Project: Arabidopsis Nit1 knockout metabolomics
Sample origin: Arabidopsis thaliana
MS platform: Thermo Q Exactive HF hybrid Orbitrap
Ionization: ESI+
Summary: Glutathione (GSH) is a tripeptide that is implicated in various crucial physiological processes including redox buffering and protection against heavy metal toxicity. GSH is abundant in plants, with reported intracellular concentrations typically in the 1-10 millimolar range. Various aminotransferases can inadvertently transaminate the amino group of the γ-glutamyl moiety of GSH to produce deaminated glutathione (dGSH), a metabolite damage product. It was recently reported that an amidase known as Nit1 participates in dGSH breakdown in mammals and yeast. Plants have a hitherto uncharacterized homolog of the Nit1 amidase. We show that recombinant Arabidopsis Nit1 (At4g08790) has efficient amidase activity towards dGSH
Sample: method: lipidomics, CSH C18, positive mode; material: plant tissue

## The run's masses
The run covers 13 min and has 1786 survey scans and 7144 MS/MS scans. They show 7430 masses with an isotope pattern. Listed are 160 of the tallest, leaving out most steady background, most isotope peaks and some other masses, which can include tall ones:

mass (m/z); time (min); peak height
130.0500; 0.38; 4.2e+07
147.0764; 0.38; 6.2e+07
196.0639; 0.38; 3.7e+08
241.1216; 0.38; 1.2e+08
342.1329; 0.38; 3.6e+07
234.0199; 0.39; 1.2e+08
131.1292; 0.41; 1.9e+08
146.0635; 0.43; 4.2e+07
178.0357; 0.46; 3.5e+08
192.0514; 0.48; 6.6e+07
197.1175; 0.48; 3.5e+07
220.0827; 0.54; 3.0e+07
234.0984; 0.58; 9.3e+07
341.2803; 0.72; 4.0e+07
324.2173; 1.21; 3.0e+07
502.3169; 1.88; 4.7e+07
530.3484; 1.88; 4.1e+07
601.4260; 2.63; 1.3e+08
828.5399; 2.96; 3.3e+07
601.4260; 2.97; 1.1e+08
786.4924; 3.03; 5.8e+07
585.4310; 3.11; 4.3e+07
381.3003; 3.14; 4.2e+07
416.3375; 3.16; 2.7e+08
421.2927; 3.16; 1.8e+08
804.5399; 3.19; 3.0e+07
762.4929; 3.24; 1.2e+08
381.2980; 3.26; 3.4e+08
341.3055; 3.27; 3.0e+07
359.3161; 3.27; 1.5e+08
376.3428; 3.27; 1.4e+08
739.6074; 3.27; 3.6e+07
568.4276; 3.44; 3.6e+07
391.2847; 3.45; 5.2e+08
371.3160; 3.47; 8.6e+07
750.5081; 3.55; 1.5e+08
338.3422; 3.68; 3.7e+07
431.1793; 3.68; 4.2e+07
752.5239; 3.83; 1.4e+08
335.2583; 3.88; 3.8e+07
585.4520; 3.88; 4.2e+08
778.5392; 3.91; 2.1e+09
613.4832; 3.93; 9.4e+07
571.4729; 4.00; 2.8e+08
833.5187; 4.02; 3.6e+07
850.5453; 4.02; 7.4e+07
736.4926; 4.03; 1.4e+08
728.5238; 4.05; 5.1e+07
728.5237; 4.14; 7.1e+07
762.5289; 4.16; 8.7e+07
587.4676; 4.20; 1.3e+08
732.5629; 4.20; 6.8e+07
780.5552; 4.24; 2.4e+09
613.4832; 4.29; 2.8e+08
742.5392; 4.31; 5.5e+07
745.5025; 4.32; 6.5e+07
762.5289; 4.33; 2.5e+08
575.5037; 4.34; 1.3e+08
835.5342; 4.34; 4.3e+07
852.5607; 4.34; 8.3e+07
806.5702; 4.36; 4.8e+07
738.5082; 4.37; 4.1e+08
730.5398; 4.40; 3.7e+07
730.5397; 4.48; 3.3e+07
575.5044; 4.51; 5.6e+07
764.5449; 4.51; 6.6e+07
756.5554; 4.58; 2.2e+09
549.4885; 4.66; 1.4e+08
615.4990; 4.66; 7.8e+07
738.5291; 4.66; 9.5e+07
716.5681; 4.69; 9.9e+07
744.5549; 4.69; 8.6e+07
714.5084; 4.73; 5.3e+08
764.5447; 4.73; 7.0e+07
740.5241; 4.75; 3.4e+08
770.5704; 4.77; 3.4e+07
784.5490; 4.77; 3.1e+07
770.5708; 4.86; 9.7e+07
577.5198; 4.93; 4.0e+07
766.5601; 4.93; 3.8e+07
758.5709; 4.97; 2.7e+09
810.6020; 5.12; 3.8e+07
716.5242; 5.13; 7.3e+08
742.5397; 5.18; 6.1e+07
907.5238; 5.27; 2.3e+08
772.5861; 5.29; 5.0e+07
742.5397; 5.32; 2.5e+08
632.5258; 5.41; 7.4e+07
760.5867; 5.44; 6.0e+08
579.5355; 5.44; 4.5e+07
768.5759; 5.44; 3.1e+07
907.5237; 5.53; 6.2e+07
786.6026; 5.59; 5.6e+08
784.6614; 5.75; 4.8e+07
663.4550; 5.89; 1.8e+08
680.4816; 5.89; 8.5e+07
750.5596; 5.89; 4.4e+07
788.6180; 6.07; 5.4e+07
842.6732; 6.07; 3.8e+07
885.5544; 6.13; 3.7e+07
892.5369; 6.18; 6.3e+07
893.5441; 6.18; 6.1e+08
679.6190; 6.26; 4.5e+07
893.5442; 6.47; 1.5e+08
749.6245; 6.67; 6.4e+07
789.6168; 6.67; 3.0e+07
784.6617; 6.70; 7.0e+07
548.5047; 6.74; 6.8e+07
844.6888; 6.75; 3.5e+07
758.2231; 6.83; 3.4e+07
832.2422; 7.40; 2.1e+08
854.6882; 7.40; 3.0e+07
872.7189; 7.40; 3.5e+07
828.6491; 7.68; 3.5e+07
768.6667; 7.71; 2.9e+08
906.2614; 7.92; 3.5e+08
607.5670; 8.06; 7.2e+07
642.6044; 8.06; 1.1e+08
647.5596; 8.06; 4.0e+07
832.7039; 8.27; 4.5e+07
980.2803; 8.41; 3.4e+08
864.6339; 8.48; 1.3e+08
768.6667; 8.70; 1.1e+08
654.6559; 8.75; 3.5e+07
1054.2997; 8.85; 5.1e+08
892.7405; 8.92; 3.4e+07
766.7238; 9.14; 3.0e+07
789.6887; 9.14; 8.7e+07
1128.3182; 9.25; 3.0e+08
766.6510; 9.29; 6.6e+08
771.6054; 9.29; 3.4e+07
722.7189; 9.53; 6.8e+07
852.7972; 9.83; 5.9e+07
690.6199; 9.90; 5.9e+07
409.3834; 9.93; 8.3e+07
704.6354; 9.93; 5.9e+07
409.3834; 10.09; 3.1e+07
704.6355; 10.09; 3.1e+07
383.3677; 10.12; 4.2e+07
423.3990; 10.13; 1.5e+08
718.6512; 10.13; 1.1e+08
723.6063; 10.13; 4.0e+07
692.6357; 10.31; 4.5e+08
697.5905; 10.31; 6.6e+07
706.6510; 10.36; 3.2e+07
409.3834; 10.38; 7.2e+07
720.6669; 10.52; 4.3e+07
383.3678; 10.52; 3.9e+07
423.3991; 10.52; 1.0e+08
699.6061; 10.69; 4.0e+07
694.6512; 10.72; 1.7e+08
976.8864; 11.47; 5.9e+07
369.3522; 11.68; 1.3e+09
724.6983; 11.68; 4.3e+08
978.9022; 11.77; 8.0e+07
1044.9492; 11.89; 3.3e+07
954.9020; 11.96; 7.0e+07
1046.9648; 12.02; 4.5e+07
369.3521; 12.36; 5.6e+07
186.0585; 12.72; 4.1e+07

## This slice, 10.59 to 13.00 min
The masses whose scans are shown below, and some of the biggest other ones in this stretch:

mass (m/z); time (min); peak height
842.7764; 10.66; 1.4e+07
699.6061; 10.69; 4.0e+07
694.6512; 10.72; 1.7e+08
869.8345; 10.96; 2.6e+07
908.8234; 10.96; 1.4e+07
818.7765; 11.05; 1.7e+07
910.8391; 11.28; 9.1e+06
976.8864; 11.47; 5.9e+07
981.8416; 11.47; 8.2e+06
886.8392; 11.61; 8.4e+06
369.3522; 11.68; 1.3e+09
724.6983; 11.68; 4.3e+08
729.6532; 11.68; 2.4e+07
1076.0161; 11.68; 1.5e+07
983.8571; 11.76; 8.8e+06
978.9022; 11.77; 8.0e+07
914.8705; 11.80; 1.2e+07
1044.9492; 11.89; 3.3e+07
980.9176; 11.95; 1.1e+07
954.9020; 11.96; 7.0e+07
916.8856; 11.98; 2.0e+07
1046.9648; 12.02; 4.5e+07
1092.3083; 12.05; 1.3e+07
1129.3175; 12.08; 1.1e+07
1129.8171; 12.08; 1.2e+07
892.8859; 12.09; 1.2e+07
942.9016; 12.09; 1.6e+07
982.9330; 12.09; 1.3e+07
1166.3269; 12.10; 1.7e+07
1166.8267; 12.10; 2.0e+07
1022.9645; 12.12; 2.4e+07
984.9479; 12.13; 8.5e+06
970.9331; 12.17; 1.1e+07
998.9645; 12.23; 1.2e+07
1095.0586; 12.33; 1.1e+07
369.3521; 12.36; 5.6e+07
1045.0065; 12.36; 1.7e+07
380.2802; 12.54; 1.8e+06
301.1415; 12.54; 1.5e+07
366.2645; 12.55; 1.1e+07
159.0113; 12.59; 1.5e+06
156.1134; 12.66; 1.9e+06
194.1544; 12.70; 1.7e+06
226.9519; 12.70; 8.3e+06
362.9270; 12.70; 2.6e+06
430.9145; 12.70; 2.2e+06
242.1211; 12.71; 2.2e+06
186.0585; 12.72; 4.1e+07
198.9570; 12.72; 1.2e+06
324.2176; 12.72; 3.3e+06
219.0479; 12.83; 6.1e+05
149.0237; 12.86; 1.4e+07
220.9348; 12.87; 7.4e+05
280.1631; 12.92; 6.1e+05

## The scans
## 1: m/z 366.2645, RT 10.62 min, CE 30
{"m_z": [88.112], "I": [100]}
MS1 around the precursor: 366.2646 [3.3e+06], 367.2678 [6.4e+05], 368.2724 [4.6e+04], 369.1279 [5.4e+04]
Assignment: Tentative composition C21H36NO4+.
Annotated peaks:
  m/z 88.112 C5H14N+

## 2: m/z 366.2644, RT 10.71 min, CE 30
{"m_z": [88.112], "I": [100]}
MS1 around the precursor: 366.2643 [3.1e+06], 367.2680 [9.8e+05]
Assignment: Tentative composition C21H36NO4+.
Annotated peaks:
  m/z 88.112 C5H14N+

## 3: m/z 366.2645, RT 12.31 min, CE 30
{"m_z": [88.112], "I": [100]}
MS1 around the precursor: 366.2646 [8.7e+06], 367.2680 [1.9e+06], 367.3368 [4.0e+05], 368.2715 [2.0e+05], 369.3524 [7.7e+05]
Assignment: Tentative composition C21H36NO4+.
Annotated peaks:
  m/z 88.112 C5H14N+

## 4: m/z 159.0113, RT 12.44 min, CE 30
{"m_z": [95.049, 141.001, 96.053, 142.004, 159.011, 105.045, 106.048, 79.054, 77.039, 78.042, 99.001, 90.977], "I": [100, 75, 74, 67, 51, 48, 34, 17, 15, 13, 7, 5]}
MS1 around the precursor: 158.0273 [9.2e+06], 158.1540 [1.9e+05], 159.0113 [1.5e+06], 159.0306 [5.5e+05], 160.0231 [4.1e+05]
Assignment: Benzenesulfonic acid, O=S(=O)(O)c1ccccc1; C6H6O3S, [M+H]+. No standard was run.

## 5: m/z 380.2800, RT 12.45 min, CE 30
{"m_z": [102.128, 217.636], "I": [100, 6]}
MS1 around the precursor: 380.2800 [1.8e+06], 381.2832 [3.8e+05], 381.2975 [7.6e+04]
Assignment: Composition C22H38NO4+; not identified further.
Annotated peaks:
  m/z 102.128 C6H16N+

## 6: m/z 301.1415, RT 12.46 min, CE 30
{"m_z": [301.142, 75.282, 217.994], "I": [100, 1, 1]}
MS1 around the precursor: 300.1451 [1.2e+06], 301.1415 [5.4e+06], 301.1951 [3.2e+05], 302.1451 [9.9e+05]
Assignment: Tentative composition C16H22NaO4+. A better scan would help confirm this.

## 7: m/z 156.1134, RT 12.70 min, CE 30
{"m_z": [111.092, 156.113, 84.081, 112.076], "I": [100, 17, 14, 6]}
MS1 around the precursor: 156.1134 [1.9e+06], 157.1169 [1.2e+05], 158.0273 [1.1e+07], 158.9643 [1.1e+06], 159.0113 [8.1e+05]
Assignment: Likely formula C7H13N3O ([M+H]+, ion C7H14N3O+).
Annotated peaks:
  m/z 156.113 C7H14N3O+ precursor
  m/z 112.076 C6H10NO+ (CH4N2 lost)
  m/z 111.092 C6H11N2+ (CH3NO lost)
  m/z 84.081 C5H10N+ (C2H4N2O lost)

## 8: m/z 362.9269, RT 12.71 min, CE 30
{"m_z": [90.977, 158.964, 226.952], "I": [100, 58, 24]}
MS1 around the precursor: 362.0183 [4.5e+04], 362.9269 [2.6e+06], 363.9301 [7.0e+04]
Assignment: Likely salt cluster ion.

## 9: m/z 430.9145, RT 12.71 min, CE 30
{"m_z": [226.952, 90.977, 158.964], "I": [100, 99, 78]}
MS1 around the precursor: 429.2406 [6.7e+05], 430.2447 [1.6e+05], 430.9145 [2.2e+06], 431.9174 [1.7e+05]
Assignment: Likely salt cluster ion.

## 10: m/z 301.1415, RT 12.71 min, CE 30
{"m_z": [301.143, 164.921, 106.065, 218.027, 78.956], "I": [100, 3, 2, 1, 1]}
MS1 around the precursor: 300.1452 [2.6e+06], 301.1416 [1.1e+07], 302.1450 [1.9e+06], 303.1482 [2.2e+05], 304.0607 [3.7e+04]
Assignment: Tentative composition C16H22NaO4+. A better scan would help confirm this.

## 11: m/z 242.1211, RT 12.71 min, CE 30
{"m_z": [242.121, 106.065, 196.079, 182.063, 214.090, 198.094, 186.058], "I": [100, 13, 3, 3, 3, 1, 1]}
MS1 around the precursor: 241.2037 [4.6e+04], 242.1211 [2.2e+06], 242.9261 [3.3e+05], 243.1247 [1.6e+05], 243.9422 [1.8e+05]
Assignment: Tentative composition C12H20NO2S+. The call may need more than this one scan.
Annotated peaks:
  m/z 242.121 C12H20NO2S+ precursor
  m/z 214.090 C10H16NO2S+ (C2H4 lost)
  m/z 198.094 C10H16NOS+ (C2H4O lost)
  m/z 196.079 C10H14NOS+ (C2H6O lost)
  m/z 186.058 C8H12NO2S+ (C4H8 lost)
  m/z 182.063 C9H12NOS+ (C3H8O lost)
  m/z 106.065 C7H8N+

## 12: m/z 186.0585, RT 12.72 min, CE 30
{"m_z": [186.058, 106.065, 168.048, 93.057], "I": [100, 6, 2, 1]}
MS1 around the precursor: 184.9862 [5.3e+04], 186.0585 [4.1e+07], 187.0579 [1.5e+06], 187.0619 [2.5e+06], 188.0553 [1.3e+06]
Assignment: Tentative composition C8H12NO2S+. The call may need more than this one scan.
Annotated peaks:
  m/z 186.058 C8H12NO2S+ precursor
  m/z 168.048 C8H10NOS+ (H2O lost)
  m/z 106.065 C7H8N+ (CH4O2S lost)
  m/z 93.057 C6H7N+•

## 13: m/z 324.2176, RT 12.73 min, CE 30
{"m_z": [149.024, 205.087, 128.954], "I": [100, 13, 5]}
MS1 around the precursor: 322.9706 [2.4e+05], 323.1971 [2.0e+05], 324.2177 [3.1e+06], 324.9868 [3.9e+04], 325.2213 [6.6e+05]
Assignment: [M+NH4]+ of C18H26O4; probably Dipentyl phthalate, CCCCCOC(=O)c1ccccc1C(=O)OCCCCC or a near isomer. Likely class: Benzene and substituted derivatives.
Annotated peaks:
  m/z 149.024 C8H5O3+

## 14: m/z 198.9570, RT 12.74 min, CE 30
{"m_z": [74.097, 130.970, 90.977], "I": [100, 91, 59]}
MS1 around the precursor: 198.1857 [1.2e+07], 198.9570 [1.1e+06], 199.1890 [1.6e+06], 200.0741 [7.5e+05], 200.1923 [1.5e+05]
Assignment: Probably not a sample metabolite as such: salt cluster ion, C2HO3F3Na3+. The spectrum may be mixed.

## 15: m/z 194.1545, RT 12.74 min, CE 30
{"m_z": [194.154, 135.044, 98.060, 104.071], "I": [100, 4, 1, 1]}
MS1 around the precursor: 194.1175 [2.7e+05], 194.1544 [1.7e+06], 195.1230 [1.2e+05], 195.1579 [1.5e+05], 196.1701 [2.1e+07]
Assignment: Composition C12H20NO+; not identified further. A better scan would help confirm this.

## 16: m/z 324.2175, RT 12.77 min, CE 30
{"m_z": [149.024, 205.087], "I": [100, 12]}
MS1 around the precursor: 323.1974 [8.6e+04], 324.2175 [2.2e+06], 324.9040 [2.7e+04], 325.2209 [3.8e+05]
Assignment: Composition C18H30NO4+; not identified further. Likely class: Benzene and substituted derivatives.
Annotated peaks:
  m/z 149.024 C8H5O3+

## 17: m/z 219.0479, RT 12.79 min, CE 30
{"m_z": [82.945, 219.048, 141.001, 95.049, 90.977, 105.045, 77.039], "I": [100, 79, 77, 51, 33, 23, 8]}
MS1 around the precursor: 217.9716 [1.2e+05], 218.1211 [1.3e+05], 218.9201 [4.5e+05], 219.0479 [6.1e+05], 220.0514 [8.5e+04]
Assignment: Composition C12H11O2S+; not identified further.

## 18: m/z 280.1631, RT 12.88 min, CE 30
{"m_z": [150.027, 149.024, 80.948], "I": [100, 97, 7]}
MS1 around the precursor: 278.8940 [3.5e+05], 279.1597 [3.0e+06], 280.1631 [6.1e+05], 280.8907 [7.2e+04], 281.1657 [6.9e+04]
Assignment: Composition C16H23O4+; not identified further. The selected precursor is its M+1 isotope peak.

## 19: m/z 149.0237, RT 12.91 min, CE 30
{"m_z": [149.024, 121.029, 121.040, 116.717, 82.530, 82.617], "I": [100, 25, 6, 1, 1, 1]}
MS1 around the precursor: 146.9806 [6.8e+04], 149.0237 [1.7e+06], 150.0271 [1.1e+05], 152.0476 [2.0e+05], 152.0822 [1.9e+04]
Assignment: Composition C8H5O3+; not identified further.
Annotated peaks:
  m/z 149.024 C8H5O3+ precursor
  m/z 121.029 C7H5O2+ (CO lost)

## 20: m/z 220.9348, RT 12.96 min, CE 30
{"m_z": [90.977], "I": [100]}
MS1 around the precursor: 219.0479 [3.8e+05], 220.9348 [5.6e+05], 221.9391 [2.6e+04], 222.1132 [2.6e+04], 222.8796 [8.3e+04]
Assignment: Likely inorganic or metal-containing ion. A better scan would help confirm this.

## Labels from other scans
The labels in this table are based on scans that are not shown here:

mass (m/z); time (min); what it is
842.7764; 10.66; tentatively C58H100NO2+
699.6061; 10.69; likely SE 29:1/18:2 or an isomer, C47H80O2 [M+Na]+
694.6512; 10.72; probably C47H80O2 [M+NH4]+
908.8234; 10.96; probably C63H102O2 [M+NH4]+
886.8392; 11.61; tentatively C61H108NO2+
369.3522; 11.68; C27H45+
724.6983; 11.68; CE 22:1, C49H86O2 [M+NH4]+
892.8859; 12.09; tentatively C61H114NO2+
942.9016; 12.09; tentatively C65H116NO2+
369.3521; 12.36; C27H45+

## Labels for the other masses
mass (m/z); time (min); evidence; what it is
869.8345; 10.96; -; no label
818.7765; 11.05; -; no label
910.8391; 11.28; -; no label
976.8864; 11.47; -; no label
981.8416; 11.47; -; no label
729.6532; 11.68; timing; probably [M+Na]+ of the molecule that gives 724.6983 (CE 22:1)
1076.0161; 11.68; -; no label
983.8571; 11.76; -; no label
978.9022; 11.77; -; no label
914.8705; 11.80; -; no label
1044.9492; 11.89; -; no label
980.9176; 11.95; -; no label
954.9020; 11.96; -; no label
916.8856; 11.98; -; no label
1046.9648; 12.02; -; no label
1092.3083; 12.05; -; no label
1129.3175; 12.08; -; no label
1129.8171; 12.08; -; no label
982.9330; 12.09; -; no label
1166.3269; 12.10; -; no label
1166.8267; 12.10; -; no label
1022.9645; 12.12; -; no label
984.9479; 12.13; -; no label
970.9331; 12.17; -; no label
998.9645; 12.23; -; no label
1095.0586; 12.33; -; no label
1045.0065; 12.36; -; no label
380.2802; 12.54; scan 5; C22H38NO4+
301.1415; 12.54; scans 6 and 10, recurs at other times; tentatively C16H22NaO4+ (perhaps background, or a peak's tail)
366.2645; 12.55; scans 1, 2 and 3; tentatively C21H36NO4+
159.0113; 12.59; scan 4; likely Benzenesulfonic acid, C6H6O3S [M+H]+, usually a lab contaminant
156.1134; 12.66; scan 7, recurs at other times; probably C7H13N3O [M+H]+ (perhaps background, or a peak's tail)
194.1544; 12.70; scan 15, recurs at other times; probably C12H20NO+ (perhaps background, or a peak's tail)
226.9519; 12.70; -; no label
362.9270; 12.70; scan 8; probably a salt cluster ion
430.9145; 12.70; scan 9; probably a salt cluster ion
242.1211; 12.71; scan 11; tentatively C12H20NO2S+
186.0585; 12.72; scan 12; tentatively C8H12NO2S+
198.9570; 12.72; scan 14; probably a salt cluster ion
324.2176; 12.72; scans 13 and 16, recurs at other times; likely Dipentyl phthalate or an isomer, C18H26O4 [M+NH4]+, usually a lab contaminant (perhaps background, or a peak's tail)
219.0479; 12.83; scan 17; probably C12H11O2S+
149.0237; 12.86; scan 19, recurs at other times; C8H5O3+ (perhaps background, or a peak's tail)
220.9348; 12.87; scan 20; probably an inorganic or metal-containing ion
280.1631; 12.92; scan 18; perhaps an isotope peak of C16H23O4+

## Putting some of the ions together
- At 11.68 min, 2 masses probably come from one molecule, CE 22:1 (C49H86O2): 724.6983 [M+NH4]+ and 729.6532 [M+Na]+.